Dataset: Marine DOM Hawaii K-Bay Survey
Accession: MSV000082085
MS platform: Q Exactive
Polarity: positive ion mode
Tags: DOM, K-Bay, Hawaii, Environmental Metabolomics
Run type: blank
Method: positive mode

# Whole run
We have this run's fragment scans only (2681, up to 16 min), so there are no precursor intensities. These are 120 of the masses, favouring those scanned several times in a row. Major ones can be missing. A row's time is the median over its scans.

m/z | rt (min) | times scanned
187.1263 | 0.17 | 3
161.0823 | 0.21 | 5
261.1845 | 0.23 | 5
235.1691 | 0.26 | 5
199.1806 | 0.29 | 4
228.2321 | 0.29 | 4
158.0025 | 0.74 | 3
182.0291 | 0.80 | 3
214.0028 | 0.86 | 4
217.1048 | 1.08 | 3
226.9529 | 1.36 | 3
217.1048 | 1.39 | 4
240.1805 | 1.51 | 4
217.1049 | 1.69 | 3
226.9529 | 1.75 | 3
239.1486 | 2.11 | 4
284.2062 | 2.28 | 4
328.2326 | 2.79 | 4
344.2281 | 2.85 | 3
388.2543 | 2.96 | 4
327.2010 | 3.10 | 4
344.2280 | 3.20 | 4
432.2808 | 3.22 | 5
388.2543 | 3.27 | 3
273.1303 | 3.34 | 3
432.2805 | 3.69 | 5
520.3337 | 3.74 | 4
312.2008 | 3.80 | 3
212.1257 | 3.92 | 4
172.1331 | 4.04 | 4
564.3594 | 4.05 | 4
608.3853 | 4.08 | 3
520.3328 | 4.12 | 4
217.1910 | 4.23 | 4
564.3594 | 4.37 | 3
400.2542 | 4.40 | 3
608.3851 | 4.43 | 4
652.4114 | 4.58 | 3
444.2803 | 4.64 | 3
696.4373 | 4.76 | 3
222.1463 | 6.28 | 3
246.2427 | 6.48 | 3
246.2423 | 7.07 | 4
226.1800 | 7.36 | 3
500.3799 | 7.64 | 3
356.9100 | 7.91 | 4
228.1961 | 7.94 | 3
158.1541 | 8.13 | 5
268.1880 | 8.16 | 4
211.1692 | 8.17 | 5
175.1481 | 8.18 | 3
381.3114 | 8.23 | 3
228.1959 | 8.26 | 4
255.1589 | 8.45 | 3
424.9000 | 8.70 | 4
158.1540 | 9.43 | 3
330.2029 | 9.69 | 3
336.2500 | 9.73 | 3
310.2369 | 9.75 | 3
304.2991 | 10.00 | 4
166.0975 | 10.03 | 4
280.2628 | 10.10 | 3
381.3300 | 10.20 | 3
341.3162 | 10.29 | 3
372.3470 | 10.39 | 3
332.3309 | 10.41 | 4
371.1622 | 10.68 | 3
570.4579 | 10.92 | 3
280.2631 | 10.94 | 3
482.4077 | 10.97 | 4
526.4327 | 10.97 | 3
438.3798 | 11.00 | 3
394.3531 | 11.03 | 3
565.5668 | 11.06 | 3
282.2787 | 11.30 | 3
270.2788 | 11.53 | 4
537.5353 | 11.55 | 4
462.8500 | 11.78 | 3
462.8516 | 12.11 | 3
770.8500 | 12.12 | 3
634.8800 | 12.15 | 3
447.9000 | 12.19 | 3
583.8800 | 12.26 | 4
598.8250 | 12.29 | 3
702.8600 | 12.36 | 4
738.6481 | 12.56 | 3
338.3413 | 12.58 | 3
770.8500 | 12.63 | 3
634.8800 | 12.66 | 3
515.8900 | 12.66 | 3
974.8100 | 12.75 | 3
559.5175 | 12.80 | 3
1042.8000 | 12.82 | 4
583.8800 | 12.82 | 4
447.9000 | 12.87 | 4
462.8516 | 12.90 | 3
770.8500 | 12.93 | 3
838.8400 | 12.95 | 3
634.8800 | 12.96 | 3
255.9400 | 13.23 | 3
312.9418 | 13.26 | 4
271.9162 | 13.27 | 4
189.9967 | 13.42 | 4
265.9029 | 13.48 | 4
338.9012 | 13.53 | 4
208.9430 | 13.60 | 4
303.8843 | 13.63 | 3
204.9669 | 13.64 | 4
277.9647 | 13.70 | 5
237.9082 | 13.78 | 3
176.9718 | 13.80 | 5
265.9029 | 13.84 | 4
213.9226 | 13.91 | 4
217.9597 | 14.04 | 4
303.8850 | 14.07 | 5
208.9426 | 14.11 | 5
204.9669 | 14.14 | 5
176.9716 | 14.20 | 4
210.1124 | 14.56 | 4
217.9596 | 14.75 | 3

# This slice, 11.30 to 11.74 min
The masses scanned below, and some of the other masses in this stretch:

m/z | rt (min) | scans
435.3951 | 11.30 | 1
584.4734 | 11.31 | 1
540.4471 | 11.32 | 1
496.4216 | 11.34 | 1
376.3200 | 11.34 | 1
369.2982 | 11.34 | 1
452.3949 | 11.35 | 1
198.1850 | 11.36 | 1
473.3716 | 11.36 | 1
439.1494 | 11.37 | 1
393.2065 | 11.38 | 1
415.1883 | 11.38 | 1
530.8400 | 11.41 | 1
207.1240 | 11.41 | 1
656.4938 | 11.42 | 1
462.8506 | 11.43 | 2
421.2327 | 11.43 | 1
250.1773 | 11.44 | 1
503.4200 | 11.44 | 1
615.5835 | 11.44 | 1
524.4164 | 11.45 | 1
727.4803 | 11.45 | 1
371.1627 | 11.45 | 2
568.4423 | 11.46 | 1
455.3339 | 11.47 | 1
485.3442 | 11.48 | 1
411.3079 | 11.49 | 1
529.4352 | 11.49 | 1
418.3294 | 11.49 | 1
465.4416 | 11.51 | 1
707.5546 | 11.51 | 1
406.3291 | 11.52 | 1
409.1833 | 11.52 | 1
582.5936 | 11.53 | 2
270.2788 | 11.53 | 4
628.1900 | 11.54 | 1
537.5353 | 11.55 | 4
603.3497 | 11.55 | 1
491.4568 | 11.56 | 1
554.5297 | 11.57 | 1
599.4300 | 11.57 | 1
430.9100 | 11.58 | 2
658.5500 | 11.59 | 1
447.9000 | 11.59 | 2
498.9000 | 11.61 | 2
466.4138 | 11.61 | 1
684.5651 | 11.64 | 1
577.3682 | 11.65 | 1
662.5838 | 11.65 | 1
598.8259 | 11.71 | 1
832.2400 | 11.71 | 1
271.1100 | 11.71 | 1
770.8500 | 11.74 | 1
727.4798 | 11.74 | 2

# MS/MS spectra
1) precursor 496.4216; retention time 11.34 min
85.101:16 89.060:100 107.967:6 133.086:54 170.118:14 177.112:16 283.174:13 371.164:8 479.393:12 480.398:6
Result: Tentatively 3,6,9,12,15,18-Hexaoxadotriacontan-1-ol, CCCCCCCCCCCCCCOCCOCCOCCOCCOCCOCCO or a related isomer (C26H54O7, [M+NH4]+). (p = 0.58). Class: Organooxygen compounds.
Peaks: 85.101 C6H13+; 170.118 C9H16NO2+; 283.174 C12H27O7+; 479.393 C26H55O7+

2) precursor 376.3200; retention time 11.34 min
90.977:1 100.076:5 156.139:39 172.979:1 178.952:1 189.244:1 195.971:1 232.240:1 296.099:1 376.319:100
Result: By mass alone: 156.139 C9H18NO+, 100.076 C5H10NO+. Tentative formulas, best first: C24H42NO2+ 0.45.

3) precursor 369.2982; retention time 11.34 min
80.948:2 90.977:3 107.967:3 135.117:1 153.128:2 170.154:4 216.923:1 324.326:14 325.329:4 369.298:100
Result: The ion is C20H42NaO4+. Another ion of the same compound would help confirm this.

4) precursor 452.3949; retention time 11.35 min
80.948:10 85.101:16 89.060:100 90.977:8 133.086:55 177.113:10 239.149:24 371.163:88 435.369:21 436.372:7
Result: Tentatively CCCCCCCCCCCCCCOCCOCCOCCOCCOCCO or a related isomer (C24H50O6, [M+NH4]+). (p = 0.63). Class: Organooxygen compounds.
Peaks: 85.101 C6H13+; 239.149 C10H23O6+; 435.369 C24H51O6+

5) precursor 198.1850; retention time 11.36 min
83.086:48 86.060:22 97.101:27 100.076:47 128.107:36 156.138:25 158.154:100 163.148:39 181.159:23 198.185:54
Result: Likely formula C12H23NO ([M+H]+, ion C12H24NO+). (p = 0.82).
Peaks: 83.086 C6H11+; 86.060 C4H8NO+; 97.101 C7H13+; 100.076 C5H10NO+; 128.107 C7H14NO+; 156.138 C9H18NO+; 158.154 C9H20NO+; 163.148 C12H19+; 181.159 C12H21O+; 198.185 C12H24NO+ (precursor)

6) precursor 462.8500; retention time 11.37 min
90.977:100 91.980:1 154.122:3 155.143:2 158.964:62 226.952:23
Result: Probably not a sample metabolite as such: salt cluster ion, C4H8O10Cl2Na6K+. (p = 0.87)

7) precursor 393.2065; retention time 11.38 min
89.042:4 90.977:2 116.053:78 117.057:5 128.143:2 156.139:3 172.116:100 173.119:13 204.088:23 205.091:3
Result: Likely formula C18H36N2OS3 ([M+H]+, ion C18H37N2OS3+). (p = 0.75).
Ranked candidates for C18H36N2OS3 [M+H]+: CCCCN(CCCC)C(=O)SSC(=S)N(CCCC)CCCC (in silico), p=10%; CCCCN(CCCC)C(=S)S(=O)C(=S)N(CCCC)CCCC (in silico), p=5%; none of these, p=85%
Peaks: 116.053 C5H10NS+; 172.116 C9H18NS+; 204.088 C9H18NS2+

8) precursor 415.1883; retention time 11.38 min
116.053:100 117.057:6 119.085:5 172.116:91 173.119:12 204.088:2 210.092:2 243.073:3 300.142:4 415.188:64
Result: Comes out with scan 7, and the two masses fit one molecule, C18H36N2OS3, as [M+H]+ there and [M+Na]+ here. So this ion is probably C18H36N2NaOS3+.
Peaks: 116.053 C5H10NS+; 119.085 C9H11+; 172.116 C9H18NS+; 415.188 C18H36N2NaOS3+ (precursor)

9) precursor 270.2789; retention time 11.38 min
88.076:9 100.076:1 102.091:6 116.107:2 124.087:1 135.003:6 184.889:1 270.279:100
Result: Likely formula C17H35NO ([M+H]+, ion C17H36NO+). (p = 0.81).
Peaks: 88.076 C4H10NO+; 100.076 C5H10NO+; 102.091 C5H12NO+; 116.107 C6H14NO+; 270.279 C17H36NO+ (precursor)

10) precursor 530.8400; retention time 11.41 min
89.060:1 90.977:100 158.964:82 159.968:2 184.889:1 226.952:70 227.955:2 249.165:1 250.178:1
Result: Probably not a sample metabolite as such: salt cluster ion, C5H9O12Cl2Na7K+. (p = 0.85)

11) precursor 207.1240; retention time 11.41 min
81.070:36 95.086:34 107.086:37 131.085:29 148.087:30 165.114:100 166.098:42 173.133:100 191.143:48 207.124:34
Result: Ion formula probably C10H15N4O+. (p = 0.60).
Peaks: 81.070 C6H9+; 95.086 C7H11+; 107.086 C8H11+; 148.087 C8H10N3+; 165.114 C8H13N4+; 166.098 C8H12N3O+; 207.124 C10H15N4O+ (precursor)

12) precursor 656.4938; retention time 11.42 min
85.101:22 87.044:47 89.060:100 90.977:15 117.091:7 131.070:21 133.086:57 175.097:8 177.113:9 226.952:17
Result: Likely formula C33H66O11 ([M+NH4]+, ion C33H70NO11+). (p = 0.79).
Ranked candidates for C33H66O11 [M+NH4]+: CCCCCCCCCCCCCOCCOCCOCCOCCOCCOCCOCCOCCOCCC(=O)OC, p=24%; CCCCCCCCCCCCOCCOCCOCCOCCOCCOCCOCCOCCOCCC(=O)OCC, p=22%; CCCCCCCCCCCCCOCCOCCOCCOCCOCCOCCOCCOCCOCCOC(C)=O, p=7%; CCCCCCCCCCOCCOCCOCCOCCOCCOCCOCCOCCOCCC(=O)OC(C)(C)C, p=4%; none of these, p=43%
Peaks: 85.101 C6H13+; 87.044 C4H7O2+; 89.060 C4H9O2+; 117.091 C6H13O2+; 131.070 C6H11O3+; 133.086 C6H13O3+; 175.097 C8H15O4+; 177.113 C8H17O4+

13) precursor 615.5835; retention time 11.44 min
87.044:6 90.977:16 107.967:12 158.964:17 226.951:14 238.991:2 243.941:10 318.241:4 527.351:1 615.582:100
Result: Reads as inorganic or metal-containing ion. (p = 0.80)

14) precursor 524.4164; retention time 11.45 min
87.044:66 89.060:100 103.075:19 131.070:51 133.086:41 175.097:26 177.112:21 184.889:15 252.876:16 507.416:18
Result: Ion formula probably C27H58NO8+. (p = 0.60).
Ranked candidates for C27H54O8 [M+NH4]+: CCCCCCCCCCCCCOCCOCCOCCOCCOCCOCCOC(C)=O, p=10%; CCCCCCCCCCCCCOCCOCCOCCOCCOCCOCCC(=O)OC, p=4%; none of these, p=86%
Peaks: 87.044 C4H7O2+; 103.075 C5H11O2+; 131.070 C6H11O3+; 175.097 C8H15O4+

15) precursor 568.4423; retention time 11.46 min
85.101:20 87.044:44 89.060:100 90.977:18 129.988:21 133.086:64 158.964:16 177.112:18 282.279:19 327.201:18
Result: Ion formula probably C29H62NO9+. (p = 0.68).
Peaks: 85.101 C6H13+; 87.044 C4H7O2+; 89.060 C4H9O2+; 133.086 C6H13O3+; 177.112 C8H17O4+; 282.279 C18H36NO+; 327.201 C14H31O8+

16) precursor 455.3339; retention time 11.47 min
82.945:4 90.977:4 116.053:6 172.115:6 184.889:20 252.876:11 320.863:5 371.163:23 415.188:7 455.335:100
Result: The ion is C24H48NaO6+. Another ion of the same compound would help confirm this.

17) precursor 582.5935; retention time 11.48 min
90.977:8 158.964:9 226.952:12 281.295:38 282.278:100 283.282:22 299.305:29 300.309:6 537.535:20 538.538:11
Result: Ion formula probably C36H76N3O2+.

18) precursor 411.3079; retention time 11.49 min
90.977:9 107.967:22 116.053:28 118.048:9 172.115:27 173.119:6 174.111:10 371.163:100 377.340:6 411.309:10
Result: Ion formula probably C22H44NaO5+. Another ion of the same compound would help confirm this. Much of the strong signal is not assigned to this ion.

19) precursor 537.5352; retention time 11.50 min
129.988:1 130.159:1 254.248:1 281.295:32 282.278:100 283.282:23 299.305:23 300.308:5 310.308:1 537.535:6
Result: Tentatively N-[2-(hexadecanoylamino)ethyl]hexadecanamide, CCCCCCCCCCCCCCCC(=O)NCCNC(=O)CCCCCCCCCCCCCCC or a related isomer (C34H68N2O2, [M+H]+). (p = 0.68). Class: Fatty Acyls.
Peaks: 281.295 C18H37N2+; 282.278 C18H36NO+; 299.305 C18H39N2O+; 537.535 C34H69N2O2+ (precursor)

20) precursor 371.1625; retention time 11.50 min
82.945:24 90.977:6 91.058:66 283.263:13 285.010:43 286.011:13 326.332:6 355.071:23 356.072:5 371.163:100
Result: Reads as metal adduct ion. (p = 0.61)

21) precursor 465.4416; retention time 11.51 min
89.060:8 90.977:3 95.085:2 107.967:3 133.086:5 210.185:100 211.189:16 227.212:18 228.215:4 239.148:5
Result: The ion is C29H57N2O2+. (p = 0.96).
Peaks: 210.185 C13H24NO+; 227.212 C13H27N2O+

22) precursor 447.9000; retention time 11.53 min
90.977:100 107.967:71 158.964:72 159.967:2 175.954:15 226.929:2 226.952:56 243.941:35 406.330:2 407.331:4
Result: Reads as inorganic or metal-containing ion. (p = 0.80)

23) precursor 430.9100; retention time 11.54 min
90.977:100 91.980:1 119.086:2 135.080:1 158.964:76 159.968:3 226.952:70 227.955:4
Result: Reads as salt cluster ion. (p = 0.80)

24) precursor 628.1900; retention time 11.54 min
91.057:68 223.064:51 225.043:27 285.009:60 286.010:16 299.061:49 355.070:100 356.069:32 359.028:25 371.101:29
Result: Reads as siloxane background ion. (p = 0.95)

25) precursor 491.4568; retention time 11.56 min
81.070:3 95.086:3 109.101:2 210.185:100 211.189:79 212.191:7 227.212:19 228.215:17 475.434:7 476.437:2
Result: Likely formula C31H58N2O2 ([M+H]+, ion C31H59N2O2+). (p = 0.71).
Peaks: 210.185 C13H24NO+; 227.212 C13H27N2O+

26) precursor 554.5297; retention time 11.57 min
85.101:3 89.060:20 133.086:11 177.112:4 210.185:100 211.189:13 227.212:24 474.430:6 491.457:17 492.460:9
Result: By mass alone: 133.086 C6H13O3+, 89.060 C4H9O2+. Commonly read as 89.060 (polyethylene glycol unit), though other structures fit.

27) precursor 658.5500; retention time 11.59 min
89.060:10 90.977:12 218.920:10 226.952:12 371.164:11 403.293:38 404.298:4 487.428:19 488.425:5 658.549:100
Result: By mass alone: 89.060 C4H9O2+. Commonly read as 89.060 (polyethylene glycol unit), though other structures fit.

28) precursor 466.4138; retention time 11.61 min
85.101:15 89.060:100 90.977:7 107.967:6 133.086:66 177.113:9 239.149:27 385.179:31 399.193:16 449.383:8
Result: By mass alone: 133.086 C6H13O3+, 89.060 C4H9O2+, 85.101 C6H13+. Commonly read as 133.086 (polyethylene glycol unit), 89.060 (polyethylene glycol unit), though other structures fit.

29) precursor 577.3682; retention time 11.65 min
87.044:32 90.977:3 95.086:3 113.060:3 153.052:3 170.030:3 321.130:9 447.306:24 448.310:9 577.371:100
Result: Ion formula probably C31H54NaO8+.
Peaks: 87.044 C4H7O2+; 95.086 C7H11+; 113.060 C6H9O2+; 153.052 C6H10NaO3+; 321.130 C15H22NaO6+; 447.306 C25H44NaO5+; 577.371 C31H54NaO8+ (precursor)

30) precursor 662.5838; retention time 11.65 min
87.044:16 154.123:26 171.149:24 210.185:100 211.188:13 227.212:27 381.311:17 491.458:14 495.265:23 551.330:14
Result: By mass alone: 171.149 C9H19N2O+, 154.123 C9H16NO+, 87.044 C4H7O2+.

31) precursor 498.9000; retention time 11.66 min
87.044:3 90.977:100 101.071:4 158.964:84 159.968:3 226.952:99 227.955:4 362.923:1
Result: Reads as salt cluster ion. (p = 0.96)

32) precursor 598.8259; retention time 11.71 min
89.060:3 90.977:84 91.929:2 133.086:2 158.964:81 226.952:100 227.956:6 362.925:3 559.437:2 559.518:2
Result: Reads as inorganic or metal-containing ion. (p = 0.80)

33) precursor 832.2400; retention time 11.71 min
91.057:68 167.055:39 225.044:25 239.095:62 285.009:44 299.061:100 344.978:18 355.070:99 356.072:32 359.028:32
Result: Reads as siloxane background ion. (p = 0.95)

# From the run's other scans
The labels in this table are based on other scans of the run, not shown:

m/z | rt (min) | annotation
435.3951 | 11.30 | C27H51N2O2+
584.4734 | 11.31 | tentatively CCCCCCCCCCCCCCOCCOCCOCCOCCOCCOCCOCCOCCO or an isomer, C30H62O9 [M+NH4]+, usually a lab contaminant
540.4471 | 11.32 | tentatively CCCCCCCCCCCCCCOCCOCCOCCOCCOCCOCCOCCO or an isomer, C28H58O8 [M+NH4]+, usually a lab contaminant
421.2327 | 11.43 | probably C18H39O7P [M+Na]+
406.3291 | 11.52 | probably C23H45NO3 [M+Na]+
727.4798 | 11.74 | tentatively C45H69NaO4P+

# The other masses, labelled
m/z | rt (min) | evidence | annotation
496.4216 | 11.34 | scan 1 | tentatively 3,6,9,12,15,18-Hexaoxadotriacontan-1-ol or an isomer, C26H54O7 [M+NH4]+, usually a lab contaminant
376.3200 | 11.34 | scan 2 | unknown
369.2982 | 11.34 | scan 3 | probably C20H42NaO4+
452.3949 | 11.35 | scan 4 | tentatively CCCCCCCCCCCCCCOCCOCCOCCOCCOCCO or an isomer, C24H50O6 [M+NH4]+, usually a lab contaminant
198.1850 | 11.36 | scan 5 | probably C12H23NO [M+H]+
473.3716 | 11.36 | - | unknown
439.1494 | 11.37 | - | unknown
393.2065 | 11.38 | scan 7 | probably C18H36N2OS3 [M+H]+
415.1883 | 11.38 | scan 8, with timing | probably [M+Na]+ of the molecule that gives 393.2065 (C18H36N2OS3)
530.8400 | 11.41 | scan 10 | probably a salt cluster ion
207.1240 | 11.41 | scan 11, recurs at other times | tentatively C10H15N4O+ (perhaps background, or a peak's tail)
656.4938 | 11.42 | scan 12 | probably C33H66O11 [M+NH4]+
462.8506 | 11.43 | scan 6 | probably a salt cluster ion
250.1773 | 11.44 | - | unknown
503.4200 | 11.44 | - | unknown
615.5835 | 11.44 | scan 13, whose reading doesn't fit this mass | unknown
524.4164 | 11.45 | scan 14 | tentatively C27H58NO8+
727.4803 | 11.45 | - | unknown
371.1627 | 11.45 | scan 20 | probably a metal adduct ion
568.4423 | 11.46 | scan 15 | tentatively C29H62NO9+
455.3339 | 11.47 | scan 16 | probably C24H48NaO6+
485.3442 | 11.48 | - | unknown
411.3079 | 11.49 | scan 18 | tentatively C22H44NaO5+ (the spectrum may be mixed)
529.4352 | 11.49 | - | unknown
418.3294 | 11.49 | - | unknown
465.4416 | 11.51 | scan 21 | C29H57N2O2+
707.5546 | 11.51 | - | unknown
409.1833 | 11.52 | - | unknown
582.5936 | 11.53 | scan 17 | tentatively C36H76N3O2+
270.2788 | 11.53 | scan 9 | probably C17H35NO [M+H]+
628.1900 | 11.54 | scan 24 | probably a siloxane background ion
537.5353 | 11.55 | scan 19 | tentatively N-[2-(hexadecanoylamino)ethyl]hexadecanamide or an isomer, C34H68N2O2 [M+H]+, usually a lab contaminant
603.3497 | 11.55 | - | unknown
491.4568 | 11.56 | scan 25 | probably C31H58N2O2 [M+H]+
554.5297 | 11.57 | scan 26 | unknown
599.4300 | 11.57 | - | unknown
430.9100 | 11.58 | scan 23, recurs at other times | probably a salt cluster ion (perhaps background, or a peak's tail)
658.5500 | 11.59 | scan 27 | unknown
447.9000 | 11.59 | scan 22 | probably an inorganic or metal-containing ion
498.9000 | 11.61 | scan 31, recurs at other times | probably a salt cluster ion (perhaps background, or a peak's tail)
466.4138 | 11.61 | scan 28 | unknown
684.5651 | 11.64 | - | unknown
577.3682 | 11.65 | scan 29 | tentatively C31H54NaO8+
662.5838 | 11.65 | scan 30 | unknown
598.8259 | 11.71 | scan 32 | probably an inorganic or metal-containing ion
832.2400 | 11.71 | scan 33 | probably a siloxane background ion
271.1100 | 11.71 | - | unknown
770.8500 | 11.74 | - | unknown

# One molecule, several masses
- At 11.38 min, 2 masses probably come from one molecule, C18H36N2OS3: 393.2065 [M+H]+ and 415.1883 [M+Na]+.